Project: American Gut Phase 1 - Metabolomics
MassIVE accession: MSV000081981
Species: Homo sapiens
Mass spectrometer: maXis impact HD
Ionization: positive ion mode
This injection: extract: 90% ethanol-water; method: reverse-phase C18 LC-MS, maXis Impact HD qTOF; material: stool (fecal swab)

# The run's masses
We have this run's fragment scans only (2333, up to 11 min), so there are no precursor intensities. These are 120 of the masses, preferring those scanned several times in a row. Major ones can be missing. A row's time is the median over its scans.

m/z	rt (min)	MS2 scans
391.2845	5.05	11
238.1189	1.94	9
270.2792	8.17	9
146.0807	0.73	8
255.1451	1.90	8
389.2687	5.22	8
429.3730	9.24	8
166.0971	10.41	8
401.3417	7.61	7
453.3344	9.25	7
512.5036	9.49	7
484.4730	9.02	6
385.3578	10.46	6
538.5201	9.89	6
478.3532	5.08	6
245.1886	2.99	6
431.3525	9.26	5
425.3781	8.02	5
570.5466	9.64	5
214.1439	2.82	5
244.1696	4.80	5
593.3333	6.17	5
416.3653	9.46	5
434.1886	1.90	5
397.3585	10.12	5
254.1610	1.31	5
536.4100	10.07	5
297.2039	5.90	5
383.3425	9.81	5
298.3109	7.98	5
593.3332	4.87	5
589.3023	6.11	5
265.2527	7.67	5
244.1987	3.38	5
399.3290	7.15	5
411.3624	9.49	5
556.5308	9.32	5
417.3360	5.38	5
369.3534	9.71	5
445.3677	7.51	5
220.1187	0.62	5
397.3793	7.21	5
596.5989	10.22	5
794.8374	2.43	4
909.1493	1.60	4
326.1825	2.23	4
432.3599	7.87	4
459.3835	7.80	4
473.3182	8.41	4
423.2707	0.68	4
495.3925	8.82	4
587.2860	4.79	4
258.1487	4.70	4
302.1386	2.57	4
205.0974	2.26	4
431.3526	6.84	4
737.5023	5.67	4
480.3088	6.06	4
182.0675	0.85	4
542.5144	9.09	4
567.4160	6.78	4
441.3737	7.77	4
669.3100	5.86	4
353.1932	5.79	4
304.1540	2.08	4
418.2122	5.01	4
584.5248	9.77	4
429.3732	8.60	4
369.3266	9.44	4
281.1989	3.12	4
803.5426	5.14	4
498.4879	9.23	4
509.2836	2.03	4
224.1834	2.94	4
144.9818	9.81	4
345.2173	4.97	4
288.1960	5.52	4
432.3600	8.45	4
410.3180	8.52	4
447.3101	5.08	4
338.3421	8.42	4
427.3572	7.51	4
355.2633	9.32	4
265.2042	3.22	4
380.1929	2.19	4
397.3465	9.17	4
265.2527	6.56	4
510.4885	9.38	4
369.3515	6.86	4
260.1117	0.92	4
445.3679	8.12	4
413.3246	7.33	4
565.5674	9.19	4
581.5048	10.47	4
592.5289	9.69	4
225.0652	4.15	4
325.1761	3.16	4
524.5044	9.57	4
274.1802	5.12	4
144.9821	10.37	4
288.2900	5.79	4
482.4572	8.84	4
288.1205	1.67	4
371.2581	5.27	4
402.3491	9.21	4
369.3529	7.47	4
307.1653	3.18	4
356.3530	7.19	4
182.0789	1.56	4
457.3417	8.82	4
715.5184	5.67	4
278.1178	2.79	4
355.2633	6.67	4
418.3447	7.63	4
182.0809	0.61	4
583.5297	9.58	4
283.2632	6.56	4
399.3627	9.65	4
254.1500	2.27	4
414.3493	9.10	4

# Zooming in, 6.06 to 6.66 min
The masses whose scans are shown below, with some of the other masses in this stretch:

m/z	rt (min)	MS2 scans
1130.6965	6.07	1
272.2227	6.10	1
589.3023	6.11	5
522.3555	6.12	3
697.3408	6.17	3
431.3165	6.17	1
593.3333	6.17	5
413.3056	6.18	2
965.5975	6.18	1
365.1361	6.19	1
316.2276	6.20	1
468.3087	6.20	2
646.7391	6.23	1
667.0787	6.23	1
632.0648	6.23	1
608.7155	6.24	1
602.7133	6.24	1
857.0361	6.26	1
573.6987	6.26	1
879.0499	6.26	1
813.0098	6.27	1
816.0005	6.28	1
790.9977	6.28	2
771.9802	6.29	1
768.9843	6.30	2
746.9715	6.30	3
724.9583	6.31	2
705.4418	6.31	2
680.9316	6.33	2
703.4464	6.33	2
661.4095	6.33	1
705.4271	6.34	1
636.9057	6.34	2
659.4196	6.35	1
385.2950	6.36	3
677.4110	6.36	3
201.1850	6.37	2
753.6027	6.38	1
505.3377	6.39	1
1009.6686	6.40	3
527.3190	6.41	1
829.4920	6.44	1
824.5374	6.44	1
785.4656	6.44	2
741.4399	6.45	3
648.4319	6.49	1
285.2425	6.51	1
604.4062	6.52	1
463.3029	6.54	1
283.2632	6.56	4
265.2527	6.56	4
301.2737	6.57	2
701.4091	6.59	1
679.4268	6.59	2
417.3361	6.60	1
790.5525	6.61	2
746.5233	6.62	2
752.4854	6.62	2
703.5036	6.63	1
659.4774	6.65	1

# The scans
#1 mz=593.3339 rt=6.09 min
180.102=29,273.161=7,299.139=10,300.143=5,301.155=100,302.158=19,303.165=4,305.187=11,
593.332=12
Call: Ion formula C33H45N4O6+; adduct and structure open. (p = 1.00). Class: Tetrapyrroles and derivatives.
Assigned peaks: m/z 180.102 C10H14NO2+; m/z 299.139 C17H19N2O3+; m/z 301.155 C17H21N2O3+; m/z 303.165 C12H23N4O5+; m/z 305.187 C17H25N2O3+; m/z 593.332 C33H45N4O6+ (precursor)

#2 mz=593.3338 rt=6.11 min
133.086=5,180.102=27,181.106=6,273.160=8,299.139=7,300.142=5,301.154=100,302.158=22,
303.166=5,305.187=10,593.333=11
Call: Ion formula C33H45N4O6+; adduct and structure open. (p = 1.00).
Assigned peaks: m/z 180.102 C10H14NO2+; m/z 273.160 C16H21N2O2+; m/z 299.139 C17H19N2O3+; m/z 301.154 C17H21N2O3+; m/z 303.166 C12H23N4O5+; m/z 305.187 C20H23N3+•; m/z 593.333 C33H45N4O6+ (precursor)

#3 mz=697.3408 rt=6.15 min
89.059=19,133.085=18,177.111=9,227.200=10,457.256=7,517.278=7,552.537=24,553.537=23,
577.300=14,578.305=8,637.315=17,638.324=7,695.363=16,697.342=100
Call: Ion formula probably C33H54NaO14+.

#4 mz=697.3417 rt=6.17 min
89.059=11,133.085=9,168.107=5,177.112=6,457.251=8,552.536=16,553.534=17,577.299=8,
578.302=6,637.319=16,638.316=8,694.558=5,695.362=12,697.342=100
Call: Ion formula probably C33H54NaO14+. A better scan would help confirm this.

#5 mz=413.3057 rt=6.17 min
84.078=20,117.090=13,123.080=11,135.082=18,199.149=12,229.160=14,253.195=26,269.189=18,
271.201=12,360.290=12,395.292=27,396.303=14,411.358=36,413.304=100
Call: Ion formula probably C27H41O3+.

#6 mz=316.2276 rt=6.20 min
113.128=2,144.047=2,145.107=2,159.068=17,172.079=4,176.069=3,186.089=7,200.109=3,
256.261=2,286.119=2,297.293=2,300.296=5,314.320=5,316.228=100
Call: Ion formula probably C20H30NO2+.

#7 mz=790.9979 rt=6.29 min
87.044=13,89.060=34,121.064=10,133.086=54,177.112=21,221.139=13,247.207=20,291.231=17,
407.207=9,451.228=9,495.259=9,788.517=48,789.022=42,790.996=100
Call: By mass alone: 89.060 C4H9O2+, 87.044 C4H7O2+.

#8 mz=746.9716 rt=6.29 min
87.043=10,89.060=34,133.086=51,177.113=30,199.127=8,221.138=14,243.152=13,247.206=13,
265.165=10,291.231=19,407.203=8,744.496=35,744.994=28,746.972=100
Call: By mass alone: 89.060 C4H9O2+, 87.043 C4H7O2+.

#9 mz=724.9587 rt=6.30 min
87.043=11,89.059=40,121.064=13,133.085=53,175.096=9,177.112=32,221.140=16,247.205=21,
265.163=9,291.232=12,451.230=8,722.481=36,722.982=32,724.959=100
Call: By mass alone: 89.059 C4H9O2+, 87.043 C4H7O2+.

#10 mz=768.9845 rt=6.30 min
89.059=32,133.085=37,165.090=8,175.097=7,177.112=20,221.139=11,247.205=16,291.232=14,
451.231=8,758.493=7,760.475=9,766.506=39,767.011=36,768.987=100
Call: By mass alone: 89.059 C4H9O2+.

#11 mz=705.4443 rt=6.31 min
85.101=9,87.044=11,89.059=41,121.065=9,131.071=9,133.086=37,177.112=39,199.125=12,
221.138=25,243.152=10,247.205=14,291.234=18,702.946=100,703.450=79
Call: By mass alone: 121.065 C8H9O+, 89.059 C4H9O2+, 87.044 C4H7O2+, 85.101 C6H13+.

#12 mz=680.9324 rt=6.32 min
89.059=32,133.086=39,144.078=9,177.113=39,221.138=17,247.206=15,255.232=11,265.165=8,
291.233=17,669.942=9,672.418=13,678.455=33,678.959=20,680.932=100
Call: By mass alone: 89.059 C4H9O2+.

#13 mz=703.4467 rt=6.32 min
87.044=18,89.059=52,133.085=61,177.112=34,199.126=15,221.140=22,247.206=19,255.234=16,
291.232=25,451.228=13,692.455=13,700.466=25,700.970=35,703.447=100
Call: By mass alone: 89.059 C4H9O2+, 87.044 C4H7O2+.

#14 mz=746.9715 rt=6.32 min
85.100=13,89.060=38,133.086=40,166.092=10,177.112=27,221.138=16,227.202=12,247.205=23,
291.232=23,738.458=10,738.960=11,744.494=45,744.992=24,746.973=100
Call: By mass alone: 89.060 C4H9O2+.

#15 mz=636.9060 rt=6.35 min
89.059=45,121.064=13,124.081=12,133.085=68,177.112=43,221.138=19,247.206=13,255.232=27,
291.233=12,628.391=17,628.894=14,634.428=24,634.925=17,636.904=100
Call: By mass alone: 89.059 C4H9O2+.

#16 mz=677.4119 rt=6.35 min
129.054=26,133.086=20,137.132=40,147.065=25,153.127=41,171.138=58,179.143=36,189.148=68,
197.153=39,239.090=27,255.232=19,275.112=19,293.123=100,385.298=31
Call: C34H61O13+; most likely C34H60O13 as [M+H]+. No structure assigned. (p = 0.78).
Chance of each structure for C34H60O13 [M+H]+: CCCCCCCC=CC(CC(=O)O)OC(=O)CC(CCCCCCC)OC1OC(C)C(O)C(O)C1OC1OC(C)C(O)C(O)C1O (in silico) 0.10; CCCCCC=CCCC(CC(=O)OC(CCCCCCC)CC(=O)O)OC1OC(C)C(O)C(O)C1OC1OC(C)C(O)C(O)C1O 0.03; none of these 0.87
Assigned peaks: m/z 129.054 C6H9O3+; m/z 137.132 C10H17+; m/z 147.065 C6H11O4+; m/z 153.127 C10H17O+; m/z 171.138 C10H19O2+; m/z 179.143 C12H19O+; m/z 189.148 C10H21O3+; m/z 197.153 C12H21O2+; m/z 239.090 C12H15O5+; m/z 255.232 C16H31O2+; m/z 275.112 C12H19O7+; m/z 293.123 C12H21O8+

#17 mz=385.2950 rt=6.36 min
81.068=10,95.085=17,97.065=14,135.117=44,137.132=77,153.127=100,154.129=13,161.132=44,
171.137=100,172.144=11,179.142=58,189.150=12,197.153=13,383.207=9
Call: Ion formula probably C22H41O5+. (p = 0.72).
Assigned peaks: m/z 95.085 C7H11+; m/z 97.065 C6H9O+; m/z 135.117 C10H15+; m/z 137.132 C10H17+; m/z 153.127 C10H17O+; m/z 161.132 C12H17+; m/z 171.137 C10H19O2+; m/z 179.142 C12H19O+; m/z 197.153 C12H21O2+

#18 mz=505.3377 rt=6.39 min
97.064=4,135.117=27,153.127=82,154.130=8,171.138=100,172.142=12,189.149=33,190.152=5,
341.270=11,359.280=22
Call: C26H48O9, seen as [M+H]+. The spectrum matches Rha-C10-C10, CCCCCCCC(CC(=O)O)OC(=O)CC(CCCCCCC)OC1OC(C)C(O)C(O)C1O (MSI level 2). A positional isomer or stereoisomer could give the same spectrum.
Assigned peaks: m/z 97.064 C6H9O+; m/z 135.117 C10H15+; m/z 153.127 C10H17O+; m/z 171.138 C10H19O2+; m/z 189.149 C10H21O3+; m/z 359.280 C20H39O5+

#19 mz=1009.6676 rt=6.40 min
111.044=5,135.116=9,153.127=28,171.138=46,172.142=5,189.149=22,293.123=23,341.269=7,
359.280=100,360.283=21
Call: Elutes with scan 18, and together they fit one molecule, C26H48O9, as [M+H]+ there and [2M+H]+ here. The ion is then C52H97O18+.
Assigned peaks: m/z 111.044 C6H7O2+; m/z 135.116 C10H15+; m/z 153.127 C10H17O+; m/z 171.138 C10H19O2+; m/z 189.149 C10H21O3+; m/z 293.123 C12H21O8+; m/z 341.269 C20H37O4+; m/z 359.280 C20H39O5+

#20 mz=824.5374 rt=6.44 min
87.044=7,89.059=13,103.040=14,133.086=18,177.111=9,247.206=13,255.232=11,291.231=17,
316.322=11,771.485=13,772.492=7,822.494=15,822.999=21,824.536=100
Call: By mass alone: 89.059 C4H9O2+, 87.044 C4H7O2+.

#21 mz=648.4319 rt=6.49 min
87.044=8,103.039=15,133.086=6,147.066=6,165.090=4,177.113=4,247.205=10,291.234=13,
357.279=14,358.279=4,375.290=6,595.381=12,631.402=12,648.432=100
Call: Ion formula C33H62NO11+; adduct and structure open. (p = 0.97).
Assigned peaks: m/z 87.044 C4H7O2+; m/z 103.039 C4H7O3+; m/z 165.090 C10H13O2+; m/z 247.205 C17H27O+; m/z 595.381 C33H55O9+ (loss of 2 H2O + NH3); m/z 631.402 C33H59O11+ (loss of NH3); m/z 648.432 C33H62NO11+ (precursor)

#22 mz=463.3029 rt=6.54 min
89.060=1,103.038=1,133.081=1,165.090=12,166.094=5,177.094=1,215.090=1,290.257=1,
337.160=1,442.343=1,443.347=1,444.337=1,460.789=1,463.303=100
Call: C25H44NaO6+; most likely C25H44O6 as [M+Na]+. No structure assigned. Another ion of the same compound would help confirm this. (p = 0.92).
Assigned peaks: m/z 165.090 C10H13O2+; m/z 215.090 C8H16NaO5+; m/z 463.303 C25H44NaO6+ (precursor)

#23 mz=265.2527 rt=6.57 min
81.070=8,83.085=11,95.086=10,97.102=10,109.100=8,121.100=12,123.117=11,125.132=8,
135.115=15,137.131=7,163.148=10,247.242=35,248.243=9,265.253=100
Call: Ion formula C18H33O+; adduct and structure open. (p = 1.00). Class: Fatty Acyls.
Assigned peaks: m/z 81.070 C6H9+; m/z 83.085 C6H11+; m/z 95.086 C7H11+; m/z 97.102 C7H13+; m/z 109.100 C8H13+; m/z 121.100 C9H13+; m/z 123.117 C9H15+; m/z 125.132 C9H17+; m/z 163.148 C12H19+; m/z 247.242 C18H31+ (loss of H2O); m/z 265.253 C18H33O+ (precursor)

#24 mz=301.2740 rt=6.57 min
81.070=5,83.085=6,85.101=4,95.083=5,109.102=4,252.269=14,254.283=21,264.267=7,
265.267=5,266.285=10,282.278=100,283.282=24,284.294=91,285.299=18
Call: Ion formula probably C18H37O3+. Some main peaks are unassigned, so the spectrum may be mixed.

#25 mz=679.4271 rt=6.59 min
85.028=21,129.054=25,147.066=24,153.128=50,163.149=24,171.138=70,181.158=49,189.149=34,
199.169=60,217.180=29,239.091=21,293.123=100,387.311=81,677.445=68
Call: [M+H]+ of C34H62O13; a weak lead is CCCCCCCCCC(CC(=O)OC(CCCCCCC)CC(=O)O)OC1OC(C)C(O)C(O)C1OC1OC(C)C(O)C(O)C1O or something close to it. (p = 0.52). Class: Fatty Acyls.
Chance of each structure for C34H62O13 [M+H]+: CCCCCCCCCC(CC(=O)OC(CCCCCCC)CC(=O)O)OC1OC(C)C(O)C(O)C1OC1OC(C)C(O)C(O)C1O 0.18; CCCCCCCCCC(CC(=O)O)OC(=O)CC(CCCCCCC)OC1OC(C)C(O)C(O)C1OC1OC(C)C(O)C(O)C1O 0.14; none of these 0.68
Assigned peaks: m/z 85.028 C4H5O2+; m/z 129.054 C6H9O3+; m/z 147.066 C6H11O4+; m/z 153.128 C10H17O+; m/z 163.149 C12H19+; m/z 171.138 C10H19O2+; m/z 181.158 C12H21O+; m/z 189.149 C10H21O3+; m/z 199.169 C12H23O2+; m/z 217.180 C12H25O3+; m/z 239.091 C12H15O5+; m/z 293.123 C12H21O8+; m/z 387.311 C22H43O5+

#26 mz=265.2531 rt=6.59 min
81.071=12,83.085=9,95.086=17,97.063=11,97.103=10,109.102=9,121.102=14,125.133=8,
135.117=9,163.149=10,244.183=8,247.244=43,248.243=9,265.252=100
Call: Ion formula C18H33O+; adduct and structure open.

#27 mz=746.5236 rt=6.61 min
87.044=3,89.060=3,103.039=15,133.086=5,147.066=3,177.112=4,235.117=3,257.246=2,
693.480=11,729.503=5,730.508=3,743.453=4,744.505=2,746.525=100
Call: [M+NH4]+ of C36H72O14; a weak lead is CCCCCCCCCCCCOCCOCCOCCOCCOCCOCCOCCOCCOCCOCCOCCOCC(=O)O or something close to it. (p = 0.67). Class: Carboxylic acids and derivatives.
Assigned peaks: m/z 87.044 C4H7O2+; m/z 89.060 C4H9O2+; m/z 103.039 C4H7O3+; m/z 235.117 C10H19O6+; m/z 693.480 C36H69O12+ (loss of 2 H2O + NH3); m/z 746.525 C36H76NO14+ (precursor)

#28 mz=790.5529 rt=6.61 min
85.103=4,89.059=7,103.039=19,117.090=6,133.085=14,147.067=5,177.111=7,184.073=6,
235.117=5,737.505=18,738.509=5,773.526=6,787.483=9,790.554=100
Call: Losses from the precursor: NH3 to 773.526. By mass alone: 103.039 C4H7O3+, 89.059 C4H9O2+.

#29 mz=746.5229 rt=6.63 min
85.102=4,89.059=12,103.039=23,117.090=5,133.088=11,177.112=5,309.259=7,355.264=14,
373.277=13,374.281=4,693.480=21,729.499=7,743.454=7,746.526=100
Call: Ion formula C36H76NO14+; adduct and structure open. (p = 0.97). Class: Carboxylic acids and derivatives.
Assigned peaks: m/z 85.102 C6H13+; m/z 89.059 C4H9O2+; m/z 103.039 C4H7O3+; m/z 117.090 C6H13O2+; m/z 309.259 C23H33+; m/z 355.264 C24H35O2+; m/z 373.277 C27H35N+•; m/z 693.480 C36H69O12+ (loss of 2 H2O + NH3); m/z 729.499 C36H73O14+ (loss of NH3); m/z 746.526 C36H76NO14+ (precursor)

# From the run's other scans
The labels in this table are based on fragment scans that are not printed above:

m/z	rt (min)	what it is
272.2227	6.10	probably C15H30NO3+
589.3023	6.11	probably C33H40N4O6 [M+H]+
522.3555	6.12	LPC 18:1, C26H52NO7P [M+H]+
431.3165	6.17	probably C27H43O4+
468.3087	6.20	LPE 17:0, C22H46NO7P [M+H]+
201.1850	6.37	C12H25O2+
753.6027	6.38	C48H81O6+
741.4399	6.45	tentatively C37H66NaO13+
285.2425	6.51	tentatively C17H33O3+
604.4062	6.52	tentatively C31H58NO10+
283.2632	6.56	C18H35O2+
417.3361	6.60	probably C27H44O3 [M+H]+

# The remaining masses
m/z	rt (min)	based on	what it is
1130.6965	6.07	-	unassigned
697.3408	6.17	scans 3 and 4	tentatively C33H54NaO14+
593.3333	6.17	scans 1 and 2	C33H45N4O6+
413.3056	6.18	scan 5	tentatively C27H41O3+
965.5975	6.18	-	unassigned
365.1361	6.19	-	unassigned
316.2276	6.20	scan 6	tentatively C20H30NO2+
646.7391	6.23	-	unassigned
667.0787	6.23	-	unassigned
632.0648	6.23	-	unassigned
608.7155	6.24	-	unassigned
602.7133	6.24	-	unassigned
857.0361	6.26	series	likely an ethoxylated polymer, one of a series 44.026 Da apart in neutral mass
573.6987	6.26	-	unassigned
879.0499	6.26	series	likely an ethoxylated polymer, one of a series 44.026 Da apart in neutral mass
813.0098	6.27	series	likely an ethoxylated polymer, one of a series 44.026 Da apart in neutral mass
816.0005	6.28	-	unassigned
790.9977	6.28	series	likely an ethoxylated polymer, one of a series 44.026 Da apart in neutral mass
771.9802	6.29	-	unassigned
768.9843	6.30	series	likely an ethoxylated polymer, one of a series 44.026 Da apart in neutral mass
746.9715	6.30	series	likely an ethoxylated polymer, one of a series 44.026 Da apart in neutral mass
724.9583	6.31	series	likely an ethoxylated polymer, one of a series 44.026 Da apart in neutral mass
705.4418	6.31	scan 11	unassigned
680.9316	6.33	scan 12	unassigned
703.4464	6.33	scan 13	unassigned
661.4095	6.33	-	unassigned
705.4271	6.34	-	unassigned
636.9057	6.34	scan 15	unassigned
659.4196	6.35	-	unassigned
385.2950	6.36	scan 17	tentatively C22H41O5+
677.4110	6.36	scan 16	probably C34H60O13 [M+H]+
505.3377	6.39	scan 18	putatively Rha-C10-C10 or an isomer, C26H48O9 [M+H]+
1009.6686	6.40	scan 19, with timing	probably [2M+H]+ of the molecule that gives 505.3377 (putatively Rha-C10-C10 or an isomer)
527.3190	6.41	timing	probably [M+Na]+ of the molecule that gives 505.3377 (putatively Rha-C10-C10 or an isomer)
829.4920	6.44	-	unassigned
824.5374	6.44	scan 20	unassigned
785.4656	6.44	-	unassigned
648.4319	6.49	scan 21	C33H62NO11+
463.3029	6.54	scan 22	probably C25H44O6 [M+Na]+
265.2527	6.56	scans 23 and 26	C18H33O+
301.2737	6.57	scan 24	tentatively C18H37O3+ (the spectrum may be mixed)
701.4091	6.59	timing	probably [M+Na]+ of the molecule that gives 679.4268 (C34H62O13)
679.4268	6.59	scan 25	tentatively CCCCCCCCCC(CC(=O)OC(CCCCCCC)CC(=O)O)OC1OC(C)C(O)C(O)C1OC1OC(C)C(O)C(O)C1O or an isomer, C34H62O13 [M+H]+
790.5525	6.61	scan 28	unassigned
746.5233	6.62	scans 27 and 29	tentatively CCCCCCCCCCCCOCCOCCOCCOCCOCCOCCOCCOCCOCCOCCOCCOCC(=O)O or an isomer, C36H72O14 [M+NH4]+, usually a lab contaminant
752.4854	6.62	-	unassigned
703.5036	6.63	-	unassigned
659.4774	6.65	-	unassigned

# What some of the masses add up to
- At 6.39 min, 3 masses probably come from one molecule, putatively Rha-C10-C10 or an isomer (C26H48O9): 505.3377 [M+H]+, 527.3190 [M+Na]+ and 1009.6686 [2M+H]+.
- At 6.59 min, 2 masses probably come from one molecule, tentatively CCCCCCCCCC(CC(=O)OC(CCCCCCC)CC(=O)O)OC1OC(C)C(O)C(O)C1OC1OC(C)C(O)C(O)C1O or an isomer (C34H62O13): 679.4268 [M+H]+ and 701.4091 [M+Na]+.